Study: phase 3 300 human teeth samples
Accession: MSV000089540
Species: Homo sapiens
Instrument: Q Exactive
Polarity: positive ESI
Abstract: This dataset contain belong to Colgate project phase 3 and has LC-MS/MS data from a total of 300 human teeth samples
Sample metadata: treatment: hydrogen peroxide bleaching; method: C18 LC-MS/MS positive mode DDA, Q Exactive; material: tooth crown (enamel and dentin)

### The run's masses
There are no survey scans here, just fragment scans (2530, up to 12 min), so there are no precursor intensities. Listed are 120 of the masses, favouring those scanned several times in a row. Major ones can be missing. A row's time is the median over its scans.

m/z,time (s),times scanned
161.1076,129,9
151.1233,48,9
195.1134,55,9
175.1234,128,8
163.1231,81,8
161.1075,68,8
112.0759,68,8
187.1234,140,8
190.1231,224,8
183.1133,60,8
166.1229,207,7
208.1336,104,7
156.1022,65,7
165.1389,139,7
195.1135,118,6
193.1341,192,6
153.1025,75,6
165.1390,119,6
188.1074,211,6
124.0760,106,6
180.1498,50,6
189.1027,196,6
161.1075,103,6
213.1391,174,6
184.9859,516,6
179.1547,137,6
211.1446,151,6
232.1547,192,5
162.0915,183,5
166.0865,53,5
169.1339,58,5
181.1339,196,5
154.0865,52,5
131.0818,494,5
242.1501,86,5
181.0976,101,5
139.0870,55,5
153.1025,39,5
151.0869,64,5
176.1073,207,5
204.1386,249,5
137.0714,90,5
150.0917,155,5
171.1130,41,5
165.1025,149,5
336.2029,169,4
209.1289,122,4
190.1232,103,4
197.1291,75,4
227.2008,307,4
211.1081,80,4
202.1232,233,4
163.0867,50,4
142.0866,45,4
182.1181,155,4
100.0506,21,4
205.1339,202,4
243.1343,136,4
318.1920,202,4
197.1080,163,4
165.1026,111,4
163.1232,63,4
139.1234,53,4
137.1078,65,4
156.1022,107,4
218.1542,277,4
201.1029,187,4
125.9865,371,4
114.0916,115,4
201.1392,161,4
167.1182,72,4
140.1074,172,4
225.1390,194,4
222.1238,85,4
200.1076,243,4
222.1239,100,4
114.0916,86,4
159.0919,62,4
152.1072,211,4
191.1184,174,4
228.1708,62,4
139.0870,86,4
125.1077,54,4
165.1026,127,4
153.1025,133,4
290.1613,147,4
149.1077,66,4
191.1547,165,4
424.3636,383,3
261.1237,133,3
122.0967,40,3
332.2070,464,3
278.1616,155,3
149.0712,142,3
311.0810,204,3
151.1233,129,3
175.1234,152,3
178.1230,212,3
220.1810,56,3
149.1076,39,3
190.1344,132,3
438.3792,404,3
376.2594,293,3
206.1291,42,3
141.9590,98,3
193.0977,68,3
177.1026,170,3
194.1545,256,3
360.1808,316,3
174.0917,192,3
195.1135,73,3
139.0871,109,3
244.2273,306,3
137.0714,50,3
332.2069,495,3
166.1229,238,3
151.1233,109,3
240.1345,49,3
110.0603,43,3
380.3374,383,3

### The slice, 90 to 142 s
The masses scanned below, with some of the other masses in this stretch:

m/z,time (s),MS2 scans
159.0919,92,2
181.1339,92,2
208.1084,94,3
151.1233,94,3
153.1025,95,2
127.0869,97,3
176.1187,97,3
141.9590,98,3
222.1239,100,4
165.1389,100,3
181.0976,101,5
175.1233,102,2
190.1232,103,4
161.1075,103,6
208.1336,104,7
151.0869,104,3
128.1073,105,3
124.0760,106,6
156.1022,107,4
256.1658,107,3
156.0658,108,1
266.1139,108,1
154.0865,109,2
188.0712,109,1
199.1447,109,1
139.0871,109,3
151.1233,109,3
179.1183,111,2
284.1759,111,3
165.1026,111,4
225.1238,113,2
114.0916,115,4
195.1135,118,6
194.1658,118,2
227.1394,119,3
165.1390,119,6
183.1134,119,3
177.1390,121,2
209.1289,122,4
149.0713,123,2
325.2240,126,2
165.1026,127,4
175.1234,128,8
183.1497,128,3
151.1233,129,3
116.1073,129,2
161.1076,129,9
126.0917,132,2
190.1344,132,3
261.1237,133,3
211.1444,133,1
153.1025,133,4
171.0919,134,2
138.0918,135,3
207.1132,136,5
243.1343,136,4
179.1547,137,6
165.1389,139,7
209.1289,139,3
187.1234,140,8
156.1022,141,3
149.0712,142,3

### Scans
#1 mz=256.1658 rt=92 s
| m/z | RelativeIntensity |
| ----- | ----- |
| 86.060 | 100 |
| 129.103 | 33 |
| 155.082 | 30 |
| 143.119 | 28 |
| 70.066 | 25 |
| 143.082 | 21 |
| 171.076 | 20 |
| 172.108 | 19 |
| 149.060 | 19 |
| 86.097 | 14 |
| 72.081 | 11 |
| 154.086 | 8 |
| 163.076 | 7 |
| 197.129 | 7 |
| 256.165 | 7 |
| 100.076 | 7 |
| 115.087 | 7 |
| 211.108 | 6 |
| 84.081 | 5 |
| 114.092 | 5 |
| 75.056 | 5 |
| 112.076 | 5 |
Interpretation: Likely formula C12H21N3O3 ([M+H]+, ion C12H22N3O3+). Estimated probability 0.70.
Peak assignments:
  m/z 70.066 C4H8N+
  m/z 72.081 C4H10N+
  m/z 75.056 C2H7N2O+
  m/z 84.081 C5H10N+
  m/z 86.060 C4H8NO+
  m/z 86.097 C5H12N+
  m/z 100.076 C5H10NO+
  m/z 112.076 C6H10NO+
  m/z 114.092 C6H12NO+
  m/z 115.087 C5H11N2O+
  m/z 129.103 C6H13N2O+
  m/z 143.082 C6H11N2O2+
  m/z 143.119 C7H15N2O+
  m/z 149.060 C9H9O2+
  m/z 154.086 C8H12NO2+
  m/z 155.082 C7H11N2O2+
  m/z 163.076 C10H11O2+
  m/z 171.076 C7H11N2O3+ (C5H11N lost)
  m/z 172.108 C7H14N3O2+ (C5H8O lost)
  m/z 197.129 C10H17N2O2+ (C2H5NO lost)
  m/z 211.108 C10H15N2O3+ (C2H7N lost)
  m/z 256.165 C12H22N3O3+ (precursor)

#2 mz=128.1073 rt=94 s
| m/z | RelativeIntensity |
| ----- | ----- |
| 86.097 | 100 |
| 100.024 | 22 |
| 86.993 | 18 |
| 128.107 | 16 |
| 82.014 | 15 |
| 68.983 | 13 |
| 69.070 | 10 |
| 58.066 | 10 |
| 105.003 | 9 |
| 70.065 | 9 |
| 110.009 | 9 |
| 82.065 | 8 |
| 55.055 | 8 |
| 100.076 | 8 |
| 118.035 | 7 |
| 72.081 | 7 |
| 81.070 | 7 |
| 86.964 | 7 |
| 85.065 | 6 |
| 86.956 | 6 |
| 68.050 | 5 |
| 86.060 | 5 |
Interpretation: Ion formula C7H14NO+; adduct and structure open. May be an in-source fragment. Estimated probability 0.91.
Peak assignments:
  m/z 55.055 C4H7+ (C3H7NO lost)
  m/z 58.066 C3H8N+ (C4H6O lost)
  m/z 68.050 C4H6N+ (C3H8O lost)
  m/z 69.070 C5H9+ (C2H5NO lost)
  m/z 70.065 C4H8N+ (C3H6O lost)
  m/z 72.081 C4H10N+ (C3H4O lost)
  m/z 81.070 C6H9+ (CH5NO lost)
  m/z 82.065 C5H8N+ (C2H6O lost)
  m/z 85.065 C5H9O+ (C2H5N lost)
  m/z 86.060 C4H8NO+ (C3H6 lost)
  m/z 86.097 C5H12N+ (C2H2O lost)
  m/z 100.076 C5H10NO+ (C2H4 lost)
  m/z 128.107 C7H14NO+ (precursor)

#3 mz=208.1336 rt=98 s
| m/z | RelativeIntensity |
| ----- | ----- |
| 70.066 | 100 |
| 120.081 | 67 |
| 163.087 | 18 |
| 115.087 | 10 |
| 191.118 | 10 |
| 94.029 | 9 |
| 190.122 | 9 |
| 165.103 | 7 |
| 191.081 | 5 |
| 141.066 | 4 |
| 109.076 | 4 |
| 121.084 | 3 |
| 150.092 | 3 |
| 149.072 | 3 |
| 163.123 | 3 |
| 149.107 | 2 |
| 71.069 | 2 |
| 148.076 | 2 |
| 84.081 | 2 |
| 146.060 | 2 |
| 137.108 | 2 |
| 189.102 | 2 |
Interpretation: Ion formula C12H18NO2+; adduct and structure open. Estimated probability 0.99.
Peak assignments:
  m/z 70.066 C4H8N+
  m/z 94.029 C5H4NO+
  m/z 120.081 C8H10N+ (C4H8O2 lost)
  m/z 190.122 C12H16NO+ (H2O lost)

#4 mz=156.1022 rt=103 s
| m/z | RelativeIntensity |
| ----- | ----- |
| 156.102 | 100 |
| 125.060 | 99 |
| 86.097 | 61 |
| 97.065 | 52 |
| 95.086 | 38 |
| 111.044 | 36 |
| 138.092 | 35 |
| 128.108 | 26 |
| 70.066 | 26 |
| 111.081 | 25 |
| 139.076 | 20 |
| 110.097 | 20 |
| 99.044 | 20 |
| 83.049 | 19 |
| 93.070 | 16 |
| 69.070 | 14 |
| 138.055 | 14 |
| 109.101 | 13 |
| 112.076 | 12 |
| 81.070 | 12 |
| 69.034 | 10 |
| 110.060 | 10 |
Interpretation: Ion formula C8H14NO2+; adduct and structure open. Estimated probability 1.00.
Peak assignments:
  m/z 69.034 C4H5O+ (C4H9NO lost)
  m/z 69.070 C5H9+ (C3H5NO2 lost)
  m/z 70.066 C4H8N+ (C4H6O2 lost)
  m/z 81.070 C6H9+ (C2H5NO2 lost)
  m/z 83.049 C5H7O+ (C3H7NO lost)
  m/z 86.097 C5H12N+ (C3H2O2 lost)
  m/z 93.070 C7H9+ (CH5NO2 lost)
  m/z 95.086 C7H11+ (CH3NO2 lost)
  m/z 97.065 C6H9O+ (C2H5NO lost)
  m/z 99.044 C5H7O2+ (C3H7N lost)
  m/z 110.060 C6H8NO+ (C2H6O lost)
  m/z 110.097 C7H12N+ (CH2O2 lost)
  m/z 111.044 C6H7O2+ (C2H7N lost)
  m/z 111.081 C7H11O+ (CH3NO lost)
  m/z 112.076 C6H10NO+ (C2H4O lost)
  m/z 125.060 C7H9O2+ (CH5N lost)
  m/z 128.108 C7H14NO+ (CO lost)
  m/z 138.092 C8H12NO+ (H2O lost)
  m/z 139.076 C8H11O2+ (NH3 lost)
  m/z 156.102 C8H14NO2+ (precursor)

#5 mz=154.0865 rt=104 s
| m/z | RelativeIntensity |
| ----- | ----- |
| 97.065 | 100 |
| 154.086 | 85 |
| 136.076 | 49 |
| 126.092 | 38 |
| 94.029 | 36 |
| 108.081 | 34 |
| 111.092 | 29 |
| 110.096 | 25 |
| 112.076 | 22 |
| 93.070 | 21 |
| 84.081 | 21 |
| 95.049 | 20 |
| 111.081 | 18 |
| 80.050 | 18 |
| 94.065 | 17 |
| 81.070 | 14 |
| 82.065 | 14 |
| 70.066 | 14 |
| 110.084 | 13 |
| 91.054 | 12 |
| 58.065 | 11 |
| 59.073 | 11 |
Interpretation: Ion formula C8H12NO2+; adduct and structure open. Estimated probability 1.00.
Peak assignments:
  m/z 58.065 C3H8N+ (C5H4O2 lost)
  m/z 70.066 C4H8N+ (C4H4O2 lost)
  m/z 80.050 C5H6N+ (C3H6O2 lost)
  m/z 81.070 C6H9+ (C2H3NO2 lost)
  m/z 82.065 C5H8N+ (C3H4O2 lost)
  m/z 84.081 C5H10N+ (C3H2O2 lost)
  m/z 91.054 C7H7+ (CH5NO2 lost)
  m/z 93.070 C7H9+ (CH3NO2 lost)
  m/z 94.029 C5H4NO+ (C3H8O lost)
  m/z 94.065 C6H8N+ (C2H4O2 lost)
  m/z 95.049 C6H7O+ (C2H5NO lost)
  m/z 97.065 C6H9O+ (C2H3NO lost)
  m/z 108.081 C7H10N+ (CH2O2 lost)
  m/z 110.096 C7H12N+ (CO2 lost)
  m/z 111.081 C7H11O+ (HNCO lost)
  m/z 112.076 C6H10NO+ (C2H2O lost)
  m/z 126.092 C7H12NO+ (CO lost)
  m/z 136.076 C8H10NO+ (H2O lost)
  m/z 154.086 C8H12NO2+ (precursor)

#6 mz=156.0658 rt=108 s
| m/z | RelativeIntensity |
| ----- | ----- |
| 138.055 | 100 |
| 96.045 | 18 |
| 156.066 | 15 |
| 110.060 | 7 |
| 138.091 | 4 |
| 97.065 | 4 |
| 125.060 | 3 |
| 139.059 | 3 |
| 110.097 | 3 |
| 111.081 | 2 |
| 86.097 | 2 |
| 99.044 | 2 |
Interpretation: Likely formula C7H9NO3 ([M+H]+, ion C7H10NO3+). Estimated probability 0.97.
Chance of each structure for C7H9NO3 [M+H]+:
  3-(5-oxo-1,2-dihydropyrrol-4-yl)propanoic acid, O=C(O)CCC1=CCNC1=O (21%)
  3-(5-methyl-1,3-oxazol-4-yl)propanoic acid, Cc1ocnc1CCC(=O)O (5%)
  not listed (74%)
Peak assignments:
  m/z 96.045 C5H6NO+ (C2H4O2 lost)
  m/z 110.060 C6H8NO+ (CH2O2 lost)
  m/z 138.055 C7H8NO2+ (H2O lost)
  m/z 156.066 C7H10NO3+ (precursor)

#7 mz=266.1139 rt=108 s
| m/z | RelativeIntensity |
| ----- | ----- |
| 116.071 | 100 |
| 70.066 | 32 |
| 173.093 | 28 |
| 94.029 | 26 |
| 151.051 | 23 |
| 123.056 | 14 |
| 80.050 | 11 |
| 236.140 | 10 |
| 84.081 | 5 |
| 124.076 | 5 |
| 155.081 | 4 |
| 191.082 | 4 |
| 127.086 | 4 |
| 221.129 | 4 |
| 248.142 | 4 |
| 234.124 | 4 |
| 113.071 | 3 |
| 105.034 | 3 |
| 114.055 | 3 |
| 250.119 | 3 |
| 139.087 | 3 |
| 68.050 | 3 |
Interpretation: Likely formula C12H15N3O4 ([M+H]+, ion C12H16N3O4+). Estimated probability 0.97. Likely class: Carboxylic acids and derivatives.
Chance of each structure for C12H15N3O4 [M+H]+:
  O=C(NCC(=O)N1CCCC1C(=O)O)c1ccc[nH]1 (in silico) (21%)
  not listed (79%)
Peak assignments:
  m/z 70.066 C4H8N+
  m/z 80.050 C5H6N+
  m/z 84.081 C5H10N+
  m/z 94.029 C5H4NO+
  m/z 116.071 C5H10NO2+
  m/z 123.056 C6H7N2O+
  m/z 124.076 C7H10NO+
  m/z 151.051 C7H7N2O2+
  m/z 173.093 C7H13N2O3+ (C5H3NO lost)

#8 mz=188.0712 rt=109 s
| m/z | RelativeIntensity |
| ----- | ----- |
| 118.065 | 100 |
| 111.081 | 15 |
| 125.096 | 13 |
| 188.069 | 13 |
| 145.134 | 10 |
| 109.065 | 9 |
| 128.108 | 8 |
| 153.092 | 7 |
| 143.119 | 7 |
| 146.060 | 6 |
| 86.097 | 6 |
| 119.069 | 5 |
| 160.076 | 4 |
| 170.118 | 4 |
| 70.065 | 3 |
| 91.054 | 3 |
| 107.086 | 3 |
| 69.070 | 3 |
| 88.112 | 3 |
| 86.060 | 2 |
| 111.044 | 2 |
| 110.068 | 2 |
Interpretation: Ion formula C11H10NO2+; adduct and structure open. Estimated probability 0.93.
Peak assignments:
  m/z 118.065 C8H8N+ (C3H2O2 lost)
  m/z 146.060 C9H8NO+ (C2H2O lost)
  m/z 160.076 C10H10NO+ (CO lost)
  m/z 188.069 C11H10NO2+ (precursor)

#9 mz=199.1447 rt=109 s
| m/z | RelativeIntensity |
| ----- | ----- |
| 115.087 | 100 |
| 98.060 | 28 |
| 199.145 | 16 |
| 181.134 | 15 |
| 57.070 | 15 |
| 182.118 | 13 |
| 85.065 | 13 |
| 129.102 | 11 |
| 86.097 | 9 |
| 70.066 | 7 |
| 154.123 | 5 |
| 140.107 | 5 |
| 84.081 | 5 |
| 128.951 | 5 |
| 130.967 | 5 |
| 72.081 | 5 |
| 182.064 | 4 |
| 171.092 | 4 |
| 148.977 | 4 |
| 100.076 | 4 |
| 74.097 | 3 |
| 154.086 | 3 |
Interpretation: Ion formula C10H19N2O2+; adduct and structure open. Estimated probability 0.98.
Peak assignments:
  m/z 57.070 C4H9+
  m/z 70.066 C4H8N+
  m/z 72.081 C4H10N+
  m/z 84.081 C5H10N+
  m/z 85.065 C5H9O+
  m/z 86.097 C5H12N+
  m/z 98.060 C5H8NO+
  m/z 100.076 C5H10NO+ (C5H9NO lost)
  m/z 115.087 C5H11N2O+ (C5H8O lost)
  m/z 129.102 C6H13N2O+ (C4H6O lost)
  m/z 140.107 C8H14NO+ (C2H5NO lost)
  m/z 154.123 C9H16NO+ (CH3NO lost)
  m/z 181.134 C10H17N2O+ (H2O lost)
  m/z 182.118 C10H16NO2+ (NH3 lost)
  m/z 199.145 C10H19N2O2+ (precursor)

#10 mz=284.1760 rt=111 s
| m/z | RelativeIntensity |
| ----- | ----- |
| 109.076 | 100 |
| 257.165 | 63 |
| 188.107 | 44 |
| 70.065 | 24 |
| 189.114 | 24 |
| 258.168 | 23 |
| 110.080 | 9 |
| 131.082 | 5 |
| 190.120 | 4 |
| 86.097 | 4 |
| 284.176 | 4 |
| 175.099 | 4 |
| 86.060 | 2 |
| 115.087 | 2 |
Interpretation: Ion formula C17H22N3O+; adduct and structure open. Estimated probability 0.96.
Peak assignments:
  m/z 70.065 C4H8N+
  m/z 86.097 C5H12N+
  m/z 109.076 C6H9N2+
  m/z 188.107 C12H14NO+ (C5H8N2 lost)
  m/z 257.165 C16H21N2O+ (HCN lost)
  m/z 284.176 C17H22N3O+ (precursor)

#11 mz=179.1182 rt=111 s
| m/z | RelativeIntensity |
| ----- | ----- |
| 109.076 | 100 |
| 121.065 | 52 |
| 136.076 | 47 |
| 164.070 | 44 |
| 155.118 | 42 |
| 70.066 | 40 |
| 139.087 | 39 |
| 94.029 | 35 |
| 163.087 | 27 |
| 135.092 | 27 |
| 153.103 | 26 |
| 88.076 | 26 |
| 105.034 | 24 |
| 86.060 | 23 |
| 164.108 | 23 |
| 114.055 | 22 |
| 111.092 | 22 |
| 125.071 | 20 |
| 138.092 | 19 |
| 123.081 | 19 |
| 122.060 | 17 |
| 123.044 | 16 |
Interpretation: Best ion formula, uncertain: C10H15N2O+. Estimated probability 0.88.
Peak assignments:
  m/z 70.066 C4H8N+
  m/z 86.060 C4H8NO+ (C6H7N lost)
  m/z 88.076 C4H10NO+ (C6H5N lost)
  m/z 94.029 C5H4NO+ (C5H11N lost)
  m/z 105.034 C7H5O+ (C3H10N2 lost)
  m/z 109.076 C6H9N2+ (C4H6O lost)
  m/z 111.092 C6H11N2+ (C4H4O lost)
  m/z 121.065 C8H9O+ (C2H6N2 lost)
  m/z 122.060 C7H8NO+ (C3H7N lost)
  m/z 123.081 C8H11O+ (C2H4N2 lost)
  m/z 125.071 C6H9N2O+ (C4H6 lost)
  m/z 135.092 C8H11N2+ (C2H4O lost)
  m/z 136.076 C8H10NO+ (C2H5N lost)
  m/z 138.092 C8H12NO+ (C2H3N lost)
  m/z 139.087 C7H11N2O+ (C3H4 lost)
  m/z 153.103 C8H13N2O+ (C2H2 lost)
  m/z 163.087 C9H11N2O+ (CH4 lost)

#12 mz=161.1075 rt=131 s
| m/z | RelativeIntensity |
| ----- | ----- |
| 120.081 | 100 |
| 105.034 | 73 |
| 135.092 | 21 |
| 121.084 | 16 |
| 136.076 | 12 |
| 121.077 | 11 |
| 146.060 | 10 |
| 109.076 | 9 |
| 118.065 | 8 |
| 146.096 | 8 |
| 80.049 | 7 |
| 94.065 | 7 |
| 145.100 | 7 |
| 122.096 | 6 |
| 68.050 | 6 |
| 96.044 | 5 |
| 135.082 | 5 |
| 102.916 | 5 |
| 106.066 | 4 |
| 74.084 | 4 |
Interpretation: Best ion formula, uncertain: C10H13N2+. Estimated probability 0.54.
Peak assignments:
  m/z 68.050 C4H6N+ (C6H7N lost)
  m/z 80.049 C5H6N+ (C5H7N lost)
  m/z 94.065 C6H8N+ (C4H5N lost)
  m/z 106.066 C7H8N+ (C3H5N lost)
  m/z 109.076 C6H9N2+ (C4H4 lost)
  m/z 118.065 C8H8N+ (C2H5N lost)
  m/z 120.081 C8H10N+ (C2H3N lost)
  m/z 121.077 C7H9N2+ (C3H4 lost)
  m/z 122.096 C8H12N+ (C2HN lost)
  m/z 135.092 C8H11N2+ (C2H2 lost)

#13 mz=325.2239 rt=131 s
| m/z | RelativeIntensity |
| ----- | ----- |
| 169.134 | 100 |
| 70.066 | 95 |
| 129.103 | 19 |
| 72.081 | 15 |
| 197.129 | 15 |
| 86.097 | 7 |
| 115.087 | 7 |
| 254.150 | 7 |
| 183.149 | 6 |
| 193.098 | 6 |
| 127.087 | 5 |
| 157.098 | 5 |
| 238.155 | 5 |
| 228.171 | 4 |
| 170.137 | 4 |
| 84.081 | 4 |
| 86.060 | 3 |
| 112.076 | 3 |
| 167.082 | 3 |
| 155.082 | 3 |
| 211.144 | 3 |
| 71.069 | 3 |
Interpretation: Likely formula C16H28N4O3 ([M+H]+, ion C16H29N4O3+). Estimated probability 0.90.
Peak assignments:
  m/z 70.066 C4H8N+
  m/z 72.081 C4H10N+
  m/z 86.097 C5H12N+
  m/z 115.087 C5H11N2O+
  m/z 127.087 C6H11N2O+
  m/z 129.103 C6H13N2O+
  m/z 157.098 C7H13N2O2+
  m/z 169.134 C9H17N2O+
  m/z 183.149 C10H19N2O+
  m/z 193.098 C10H13N2O2+
  m/z 197.129 C10H17N2O2+
  m/z 228.171 C11H22N3O2+ (C5H7NO lost)
  m/z 238.155 C12H20N3O2+ (C4H9NO lost)
  m/z 254.150 C12H20N3O3+ (C4H9N lost)

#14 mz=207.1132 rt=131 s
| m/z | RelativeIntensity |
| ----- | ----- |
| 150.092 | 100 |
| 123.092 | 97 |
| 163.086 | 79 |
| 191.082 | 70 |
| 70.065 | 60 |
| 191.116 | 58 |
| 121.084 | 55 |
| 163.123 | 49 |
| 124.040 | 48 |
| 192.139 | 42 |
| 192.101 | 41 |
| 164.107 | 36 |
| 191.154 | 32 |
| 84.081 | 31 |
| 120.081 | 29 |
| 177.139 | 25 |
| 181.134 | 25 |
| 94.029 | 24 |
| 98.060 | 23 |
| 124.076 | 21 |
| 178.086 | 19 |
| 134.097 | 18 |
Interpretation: Best ion formula, uncertain: C11H15N2O2+. Estimated probability 0.56.
Peak assignments:
  m/z 70.065 C4H8N+
  m/z 84.081 C5H10N+
  m/z 94.029 C5H4NO+
  m/z 98.060 C5H8NO+
  m/z 120.081 C8H10N+ (C3H5NO2 lost)
  m/z 123.092 C7H11N2+ (C4H4O2 lost)
  m/z 124.040 C6H6NO2+ (C5H9N lost)
  m/z 124.076 C7H10NO+ (C4H5NO lost)
  m/z 134.097 C9H12N+ (C2H3NO2 lost)
  m/z 150.092 C9H12NO+ (C2H3NO lost)
  m/z 163.123 C10H15N2+ (CO2 lost)
  m/z 164.107 C10H14NO+ (HNCO lost)
  m/z 178.086 C10H12NO2+ (CH3N lost)
  m/z 191.082 C10H11N2O2+ (CH4 lost)

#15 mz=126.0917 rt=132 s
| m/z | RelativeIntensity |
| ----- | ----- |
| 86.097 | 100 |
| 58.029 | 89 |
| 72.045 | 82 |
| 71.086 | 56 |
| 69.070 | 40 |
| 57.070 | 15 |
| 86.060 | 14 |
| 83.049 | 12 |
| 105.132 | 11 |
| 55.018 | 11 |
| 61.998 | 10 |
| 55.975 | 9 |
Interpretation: Best ion formula, uncertain: C7H12NO+. Estimated probability 0.80.
Peak assignments:
  m/z 55.018 C3H3O+ (C4H9N lost)
  m/z 57.070 C4H9+ (C3H3NO lost)
  m/z 58.029 C2H4NO+ (C5H8 lost)
  m/z 69.070 C5H9+ (C2H3NO lost)
  m/z 71.086 C5H11+ (C2HNO lost)
  m/z 72.045 C3H6NO+ (C4H6 lost)
  m/z 83.049 C5H7O+ (C2H5N lost)
  m/z 86.060 C4H8NO+ (C3H4 lost)

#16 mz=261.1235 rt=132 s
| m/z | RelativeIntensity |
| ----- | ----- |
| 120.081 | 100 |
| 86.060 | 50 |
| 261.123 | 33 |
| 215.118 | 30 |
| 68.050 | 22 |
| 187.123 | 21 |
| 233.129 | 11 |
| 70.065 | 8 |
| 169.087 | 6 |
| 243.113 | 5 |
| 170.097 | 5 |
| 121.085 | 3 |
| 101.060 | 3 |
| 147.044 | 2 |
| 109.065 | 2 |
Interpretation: [M+H]+ of C14H16N2O3; probably cyclo(-L-Phe-D-6-Hyp), O=C1C(Cc2ccccc2)N=C(O)C2(O)CCCN12 or a near isomer. Estimated probability 0.73. Likely class: Carboxylic acids and derivatives.
Chance of each structure for C14H16N2O3 [M+H]+:
  cyclo(-L-Phe-D-6-Hyp), O=C1C(Cc2ccccc2)N=C(O)C2(O)CCCN12 (15%)
  cyclo(Phe-4-Hyp), O=C1C(Cc2ccccc2)N=C(O)C2CC(O)CN12 (15%)
  3S-hydroxylcyclo(S-Pro-S-Phe), O=C1NC(Cc2ccccc2)C(=O)N2C(O)CCC12 (8%)
  not listed (62%)
Peak assignments:
  m/z 68.050 C4H6N+
  m/z 70.065 C4H8N+
  m/z 86.060 C4H8NO+
  m/z 120.081 C8H10N+
  m/z 169.087 C9H13O3+ (C5H4N2 lost)
  m/z 170.097 C12H12N+ (C2H5NO3 lost)
  m/z 187.123 C12H15N2+ (C2H2O3 lost)
  m/z 215.118 C13H15N2O+ (CH2O2 lost)
  m/z 233.129 C13H17N2O2+ (CO lost)
  m/z 243.113 C14H15N2O2+ (H2O lost)
  m/z 261.123 C14H17N2O3+ (precursor)

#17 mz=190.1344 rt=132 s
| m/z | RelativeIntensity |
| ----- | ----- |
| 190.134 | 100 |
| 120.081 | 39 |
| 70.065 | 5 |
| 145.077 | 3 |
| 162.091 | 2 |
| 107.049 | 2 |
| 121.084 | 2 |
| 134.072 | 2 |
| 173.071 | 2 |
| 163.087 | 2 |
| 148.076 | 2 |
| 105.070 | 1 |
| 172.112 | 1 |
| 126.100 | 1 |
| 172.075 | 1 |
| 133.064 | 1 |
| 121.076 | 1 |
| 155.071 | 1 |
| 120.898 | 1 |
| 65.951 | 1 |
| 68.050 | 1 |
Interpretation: Ion formula C11H16N3+; adduct and structure open. This scan alone may not settle the call. Estimated probability 0.92.
Peak assignments:
  m/z 70.065 C4H8N+
  m/z 120.081 C8H10N+ (C3H6N2 lost)
  m/z 134.072 C7H8N3+ (C4H8 lost)
  m/z 145.077 C9H9N2+ (C2H7N lost)
  m/z 190.134 C11H16N3+ (precursor)

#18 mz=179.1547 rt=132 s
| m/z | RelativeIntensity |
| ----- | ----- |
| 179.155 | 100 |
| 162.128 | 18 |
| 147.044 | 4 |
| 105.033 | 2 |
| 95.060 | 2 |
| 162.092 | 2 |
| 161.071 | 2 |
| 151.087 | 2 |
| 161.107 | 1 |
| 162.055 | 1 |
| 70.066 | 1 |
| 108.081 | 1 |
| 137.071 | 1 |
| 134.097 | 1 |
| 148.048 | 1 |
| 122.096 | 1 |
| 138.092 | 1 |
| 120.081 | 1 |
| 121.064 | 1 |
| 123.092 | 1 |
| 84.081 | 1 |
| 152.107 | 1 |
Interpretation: Best ion formula, uncertain: C11H19N2+. Estimated probability 0.77.
Peak assignments:
  m/z 70.066 C4H8N+
  m/z 84.081 C5H10N+ (C6H9N lost)
  m/z 95.060 C5H7N2+ (C6H12 lost)
  m/z 108.081 C7H10N+ (C4H9N lost)
  m/z 120.081 C8H10N+ (C3H9N lost)
  m/z 122.096 C8H12N+ (C3H7N lost)
  m/z 123.092 C7H11N2+ (C4H8 lost)
  m/z 134.097 C9H12N+ (C2H7N lost)
  m/z 162.128 C11H16N+ (NH3 lost)
  m/z 179.155 C11H19N2+ (precursor)

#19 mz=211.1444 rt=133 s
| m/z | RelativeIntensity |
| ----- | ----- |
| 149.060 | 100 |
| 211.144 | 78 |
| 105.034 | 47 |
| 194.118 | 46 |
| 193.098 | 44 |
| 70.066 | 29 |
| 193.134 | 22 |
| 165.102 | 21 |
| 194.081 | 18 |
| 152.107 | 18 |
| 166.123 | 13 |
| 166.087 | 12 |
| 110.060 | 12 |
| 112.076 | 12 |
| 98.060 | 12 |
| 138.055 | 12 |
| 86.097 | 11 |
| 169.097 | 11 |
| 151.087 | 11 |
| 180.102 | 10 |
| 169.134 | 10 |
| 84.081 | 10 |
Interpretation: Likely formula C11H18N2O2 ([M+H]+, ion C11H19N2O2+). Estimated probability 0.77.
Peak assignments:
  m/z 70.066 C4H8N+
  m/z 84.081 C5H10N+
  m/z 86.097 C5H12N+
  m/z 98.060 C5H8NO+
  m/z 105.034 C7H5O+
  m/z 110.060 C6H8NO+
  m/z 112.076 C6H10NO+ (C5H9NO lost)
  m/z 138.055 C7H8NO2+ (C4H11N lost)
  m/z 151.087 C8H11N2O+ (C3H8O lost)
  m/z 152.107 C9H14NO+ (C2H5NO lost)
  m/z 165.102 C9H13N2O+ (C2H6O lost)
  m/z 166.087 C9H12NO2+ (C2H7N lost)
  m/z 166.123 C10H16NO+ (CH3NO lost)
  m/z 169.097 C8H13N2O2+ (C3H6 lost)
  m/z 169.134 C9H17N2O+ (C2H2O lost)
  m/z 180.102 C10H14NO2+ (CH5N lost)
  m/z 193.134 C11H17N2O+ (H2O lost)
  m/z 194.118 C11H16NO2+ (NH3 lost)
  m/z 211.144 C11H19N2O2+ (precursor)

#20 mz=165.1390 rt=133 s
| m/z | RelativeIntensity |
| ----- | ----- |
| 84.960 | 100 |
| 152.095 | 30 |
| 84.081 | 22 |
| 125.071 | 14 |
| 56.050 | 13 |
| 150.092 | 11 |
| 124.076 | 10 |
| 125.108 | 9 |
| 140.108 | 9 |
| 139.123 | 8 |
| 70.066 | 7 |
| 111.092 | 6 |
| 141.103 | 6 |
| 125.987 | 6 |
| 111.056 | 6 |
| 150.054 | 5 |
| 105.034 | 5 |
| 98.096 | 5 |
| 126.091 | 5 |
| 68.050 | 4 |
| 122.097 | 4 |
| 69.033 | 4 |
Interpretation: Best ion formula, uncertain: C10H17N2+. This scan alone may not settle the call. Some main peaks are unassigned, so the spectrum may be mixed.

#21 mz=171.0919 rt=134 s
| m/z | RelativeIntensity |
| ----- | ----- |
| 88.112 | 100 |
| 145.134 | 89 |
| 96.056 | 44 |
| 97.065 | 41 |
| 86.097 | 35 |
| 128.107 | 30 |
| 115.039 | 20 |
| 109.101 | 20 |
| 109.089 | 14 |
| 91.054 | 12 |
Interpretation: Fragments with one fitting formula: 109.101 C8H13+, 91.054 C7H7+.

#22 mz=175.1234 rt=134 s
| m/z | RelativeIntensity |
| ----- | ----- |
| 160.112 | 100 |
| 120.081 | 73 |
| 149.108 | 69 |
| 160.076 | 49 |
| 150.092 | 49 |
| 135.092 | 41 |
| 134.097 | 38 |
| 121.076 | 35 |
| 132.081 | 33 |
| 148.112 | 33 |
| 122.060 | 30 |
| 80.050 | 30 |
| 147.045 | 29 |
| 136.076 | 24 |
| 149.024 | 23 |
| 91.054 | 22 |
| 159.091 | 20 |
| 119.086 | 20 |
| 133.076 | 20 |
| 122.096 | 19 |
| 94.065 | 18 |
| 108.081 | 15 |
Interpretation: Ion formula C11H15N2+; adduct and structure open. Estimated probability 0.91.
Peak assignments:
  m/z 80.050 C5H6N+ (C6H9N lost)
  m/z 91.054 C7H7+ (C4H8N2 lost)
  m/z 94.065 C6H8N+ (C5H7N lost)
  m/z 108.081 C7H10N+ (C4H5N lost)
  m/z 119.086 C9H11+ (C2H4N2 lost)
  m/z 120.081 C8H10N+ (C3H5N lost)
  m/z 121.076 C7H9N2+ (C4H6 lost)
  m/z 122.096 C8H12N+ (C3H3N lost)
  m/z 132.081 C9H10N+ (C2H5N lost)
  m/z 133.076 C8H9N2+ (C3H6 lost)
  m/z 134.097 C9H12N+ (C2H3N lost)
  m/z 135.092 C8H11N2+ (C3H4 lost)
  m/z 148.112 C10H14N+ (HCN lost)
  m/z 149.108 C9H13N2+ (C2H2 lost)
  m/z 159.091 C10H11N2+ (CH4 lost)

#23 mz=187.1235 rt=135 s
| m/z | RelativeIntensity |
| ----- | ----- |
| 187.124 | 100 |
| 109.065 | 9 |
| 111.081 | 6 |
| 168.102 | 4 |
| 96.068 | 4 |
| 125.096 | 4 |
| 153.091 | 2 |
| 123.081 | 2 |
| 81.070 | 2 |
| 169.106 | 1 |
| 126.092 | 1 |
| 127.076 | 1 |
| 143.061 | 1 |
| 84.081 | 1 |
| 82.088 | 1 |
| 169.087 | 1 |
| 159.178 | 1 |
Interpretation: Best ion formula, uncertain: C12H15N2+. Another ion of the same compound would help confirm this.

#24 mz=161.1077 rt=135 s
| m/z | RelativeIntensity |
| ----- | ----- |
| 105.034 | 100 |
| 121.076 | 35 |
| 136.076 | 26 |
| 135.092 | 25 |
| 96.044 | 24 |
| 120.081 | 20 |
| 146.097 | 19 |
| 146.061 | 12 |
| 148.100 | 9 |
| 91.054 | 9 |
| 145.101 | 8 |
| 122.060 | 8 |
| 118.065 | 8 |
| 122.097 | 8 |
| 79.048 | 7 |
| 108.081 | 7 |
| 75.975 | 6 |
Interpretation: Best ion formula, uncertain: C10H13N2+. This scan alone may not settle the call. Some main peaks are unassigned, so the spectrum may be mixed.

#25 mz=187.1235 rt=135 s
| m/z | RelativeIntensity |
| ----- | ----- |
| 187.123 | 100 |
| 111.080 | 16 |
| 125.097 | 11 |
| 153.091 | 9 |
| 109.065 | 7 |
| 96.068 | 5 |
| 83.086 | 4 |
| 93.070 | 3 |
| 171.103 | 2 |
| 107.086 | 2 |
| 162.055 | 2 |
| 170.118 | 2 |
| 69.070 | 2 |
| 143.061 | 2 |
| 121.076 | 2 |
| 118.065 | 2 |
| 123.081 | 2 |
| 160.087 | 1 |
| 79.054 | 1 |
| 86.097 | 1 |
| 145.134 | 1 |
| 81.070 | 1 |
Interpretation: Fragments with one fitting formula: 143.061 C9H7N2+, 121.076 C7H9N2+, 118.065 C8H8N+, 107.086 C8H11+, 93.070 C7H9+, 83.086 C6H11+, 81.070 C6H9+, 79.054 C6H7+, 69.070 C5H9+.

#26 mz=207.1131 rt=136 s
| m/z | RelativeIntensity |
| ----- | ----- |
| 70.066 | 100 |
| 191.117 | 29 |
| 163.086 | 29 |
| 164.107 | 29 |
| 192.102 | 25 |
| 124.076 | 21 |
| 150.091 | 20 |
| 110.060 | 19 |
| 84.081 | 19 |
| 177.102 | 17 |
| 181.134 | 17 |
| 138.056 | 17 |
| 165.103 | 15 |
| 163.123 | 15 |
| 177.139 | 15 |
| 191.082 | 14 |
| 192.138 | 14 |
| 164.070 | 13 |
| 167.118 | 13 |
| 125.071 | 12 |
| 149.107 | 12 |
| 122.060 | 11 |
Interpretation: Ion formula C11H15N2O2+; adduct and structure open. This scan alone may not settle the call. Estimated probability 0.98.
Peak assignments:
  m/z 70.066 C4H8N+
  m/z 84.081 C5H10N+
  m/z 110.060 C6H8NO+ (C5H7NO lost)
  m/z 122.060 C7H8NO+ (C4H7NO lost)
  m/z 124.076 C7H10NO+ (C4H5NO lost)
  m/z 125.071 C6H9N2O+ (C5H6O lost)
  m/z 138.056 C7H8NO2+ (C4H7N lost)
  m/z 149.107 C9H13N2+ (C2H2O2 lost)
  m/z 150.091 C9H12NO+ (C2H3NO lost)
  m/z 163.086 C9H11N2O+ (C2H4O lost)
  m/z 163.123 C10H15N2+ (CO2 lost)
  m/z 164.070 C9H10NO2+ (C2H5N lost)
  m/z 164.107 C10H14NO+ (HNCO lost)
  m/z 165.103 C9H13N2O+ (C2H2O lost)
  m/z 177.102 C10H13N2O+ (CH2O lost)
  m/z 191.082 C10H11N2O2+ (CH4 lost)

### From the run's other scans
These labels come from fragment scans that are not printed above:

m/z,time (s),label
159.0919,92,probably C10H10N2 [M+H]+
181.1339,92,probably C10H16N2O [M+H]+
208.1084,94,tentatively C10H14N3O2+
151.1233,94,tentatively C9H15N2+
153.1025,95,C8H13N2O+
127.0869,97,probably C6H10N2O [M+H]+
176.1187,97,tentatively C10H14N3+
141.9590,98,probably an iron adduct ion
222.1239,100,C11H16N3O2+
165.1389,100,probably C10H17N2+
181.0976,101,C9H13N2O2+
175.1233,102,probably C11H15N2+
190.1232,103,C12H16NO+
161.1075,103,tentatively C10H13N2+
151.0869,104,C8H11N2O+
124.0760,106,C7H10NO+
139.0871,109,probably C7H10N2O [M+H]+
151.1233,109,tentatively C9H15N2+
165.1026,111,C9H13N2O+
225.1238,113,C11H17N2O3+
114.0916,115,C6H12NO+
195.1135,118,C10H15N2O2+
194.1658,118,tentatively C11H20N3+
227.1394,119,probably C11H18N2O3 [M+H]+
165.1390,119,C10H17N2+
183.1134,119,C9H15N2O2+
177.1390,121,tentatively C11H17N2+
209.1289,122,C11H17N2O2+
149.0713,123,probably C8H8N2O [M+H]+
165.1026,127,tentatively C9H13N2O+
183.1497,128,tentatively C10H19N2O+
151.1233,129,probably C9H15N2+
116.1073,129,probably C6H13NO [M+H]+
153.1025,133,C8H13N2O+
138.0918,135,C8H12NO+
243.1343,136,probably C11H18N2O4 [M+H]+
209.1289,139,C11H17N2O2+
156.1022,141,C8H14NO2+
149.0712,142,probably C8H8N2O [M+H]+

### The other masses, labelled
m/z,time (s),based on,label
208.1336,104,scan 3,C12H18NO2+
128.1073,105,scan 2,C7H14NO+
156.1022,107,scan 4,C8H14NO2+
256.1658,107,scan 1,probably C12H21N3O3 [M+H]+
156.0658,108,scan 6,probably C7H9NO3 [M+H]+
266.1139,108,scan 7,probably C12H15N3O4 [M+H]+
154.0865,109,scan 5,C8H12NO2+
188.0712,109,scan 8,C11H10NO2+
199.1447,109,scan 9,C10H19N2O2+
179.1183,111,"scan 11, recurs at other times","tentatively C10H15N2O+ (perhaps background, or a peak's tail)"
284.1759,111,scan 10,C17H22N3O+
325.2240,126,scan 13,probably C16H28N4O3 [M+H]+
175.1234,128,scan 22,C11H15N2+
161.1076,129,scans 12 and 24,tentatively C10H13N2+
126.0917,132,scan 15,tentatively C7H12NO+
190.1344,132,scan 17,probably C11H16N3+
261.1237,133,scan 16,"likely cyclo(-L-Phe-D-6-Hyp) or an isomer, C14H16N2O3 [M+H]+"
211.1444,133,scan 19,probably C11H18N2O2 [M+H]+
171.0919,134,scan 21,not assigned
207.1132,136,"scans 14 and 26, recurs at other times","tentatively C11H15N2O2+ (perhaps background, or a peak's tail)"
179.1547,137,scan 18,tentatively C11H19N2+
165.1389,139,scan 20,tentatively C10H17N2+ (the spectrum may be mixed)
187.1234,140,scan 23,tentatively C12H15N2+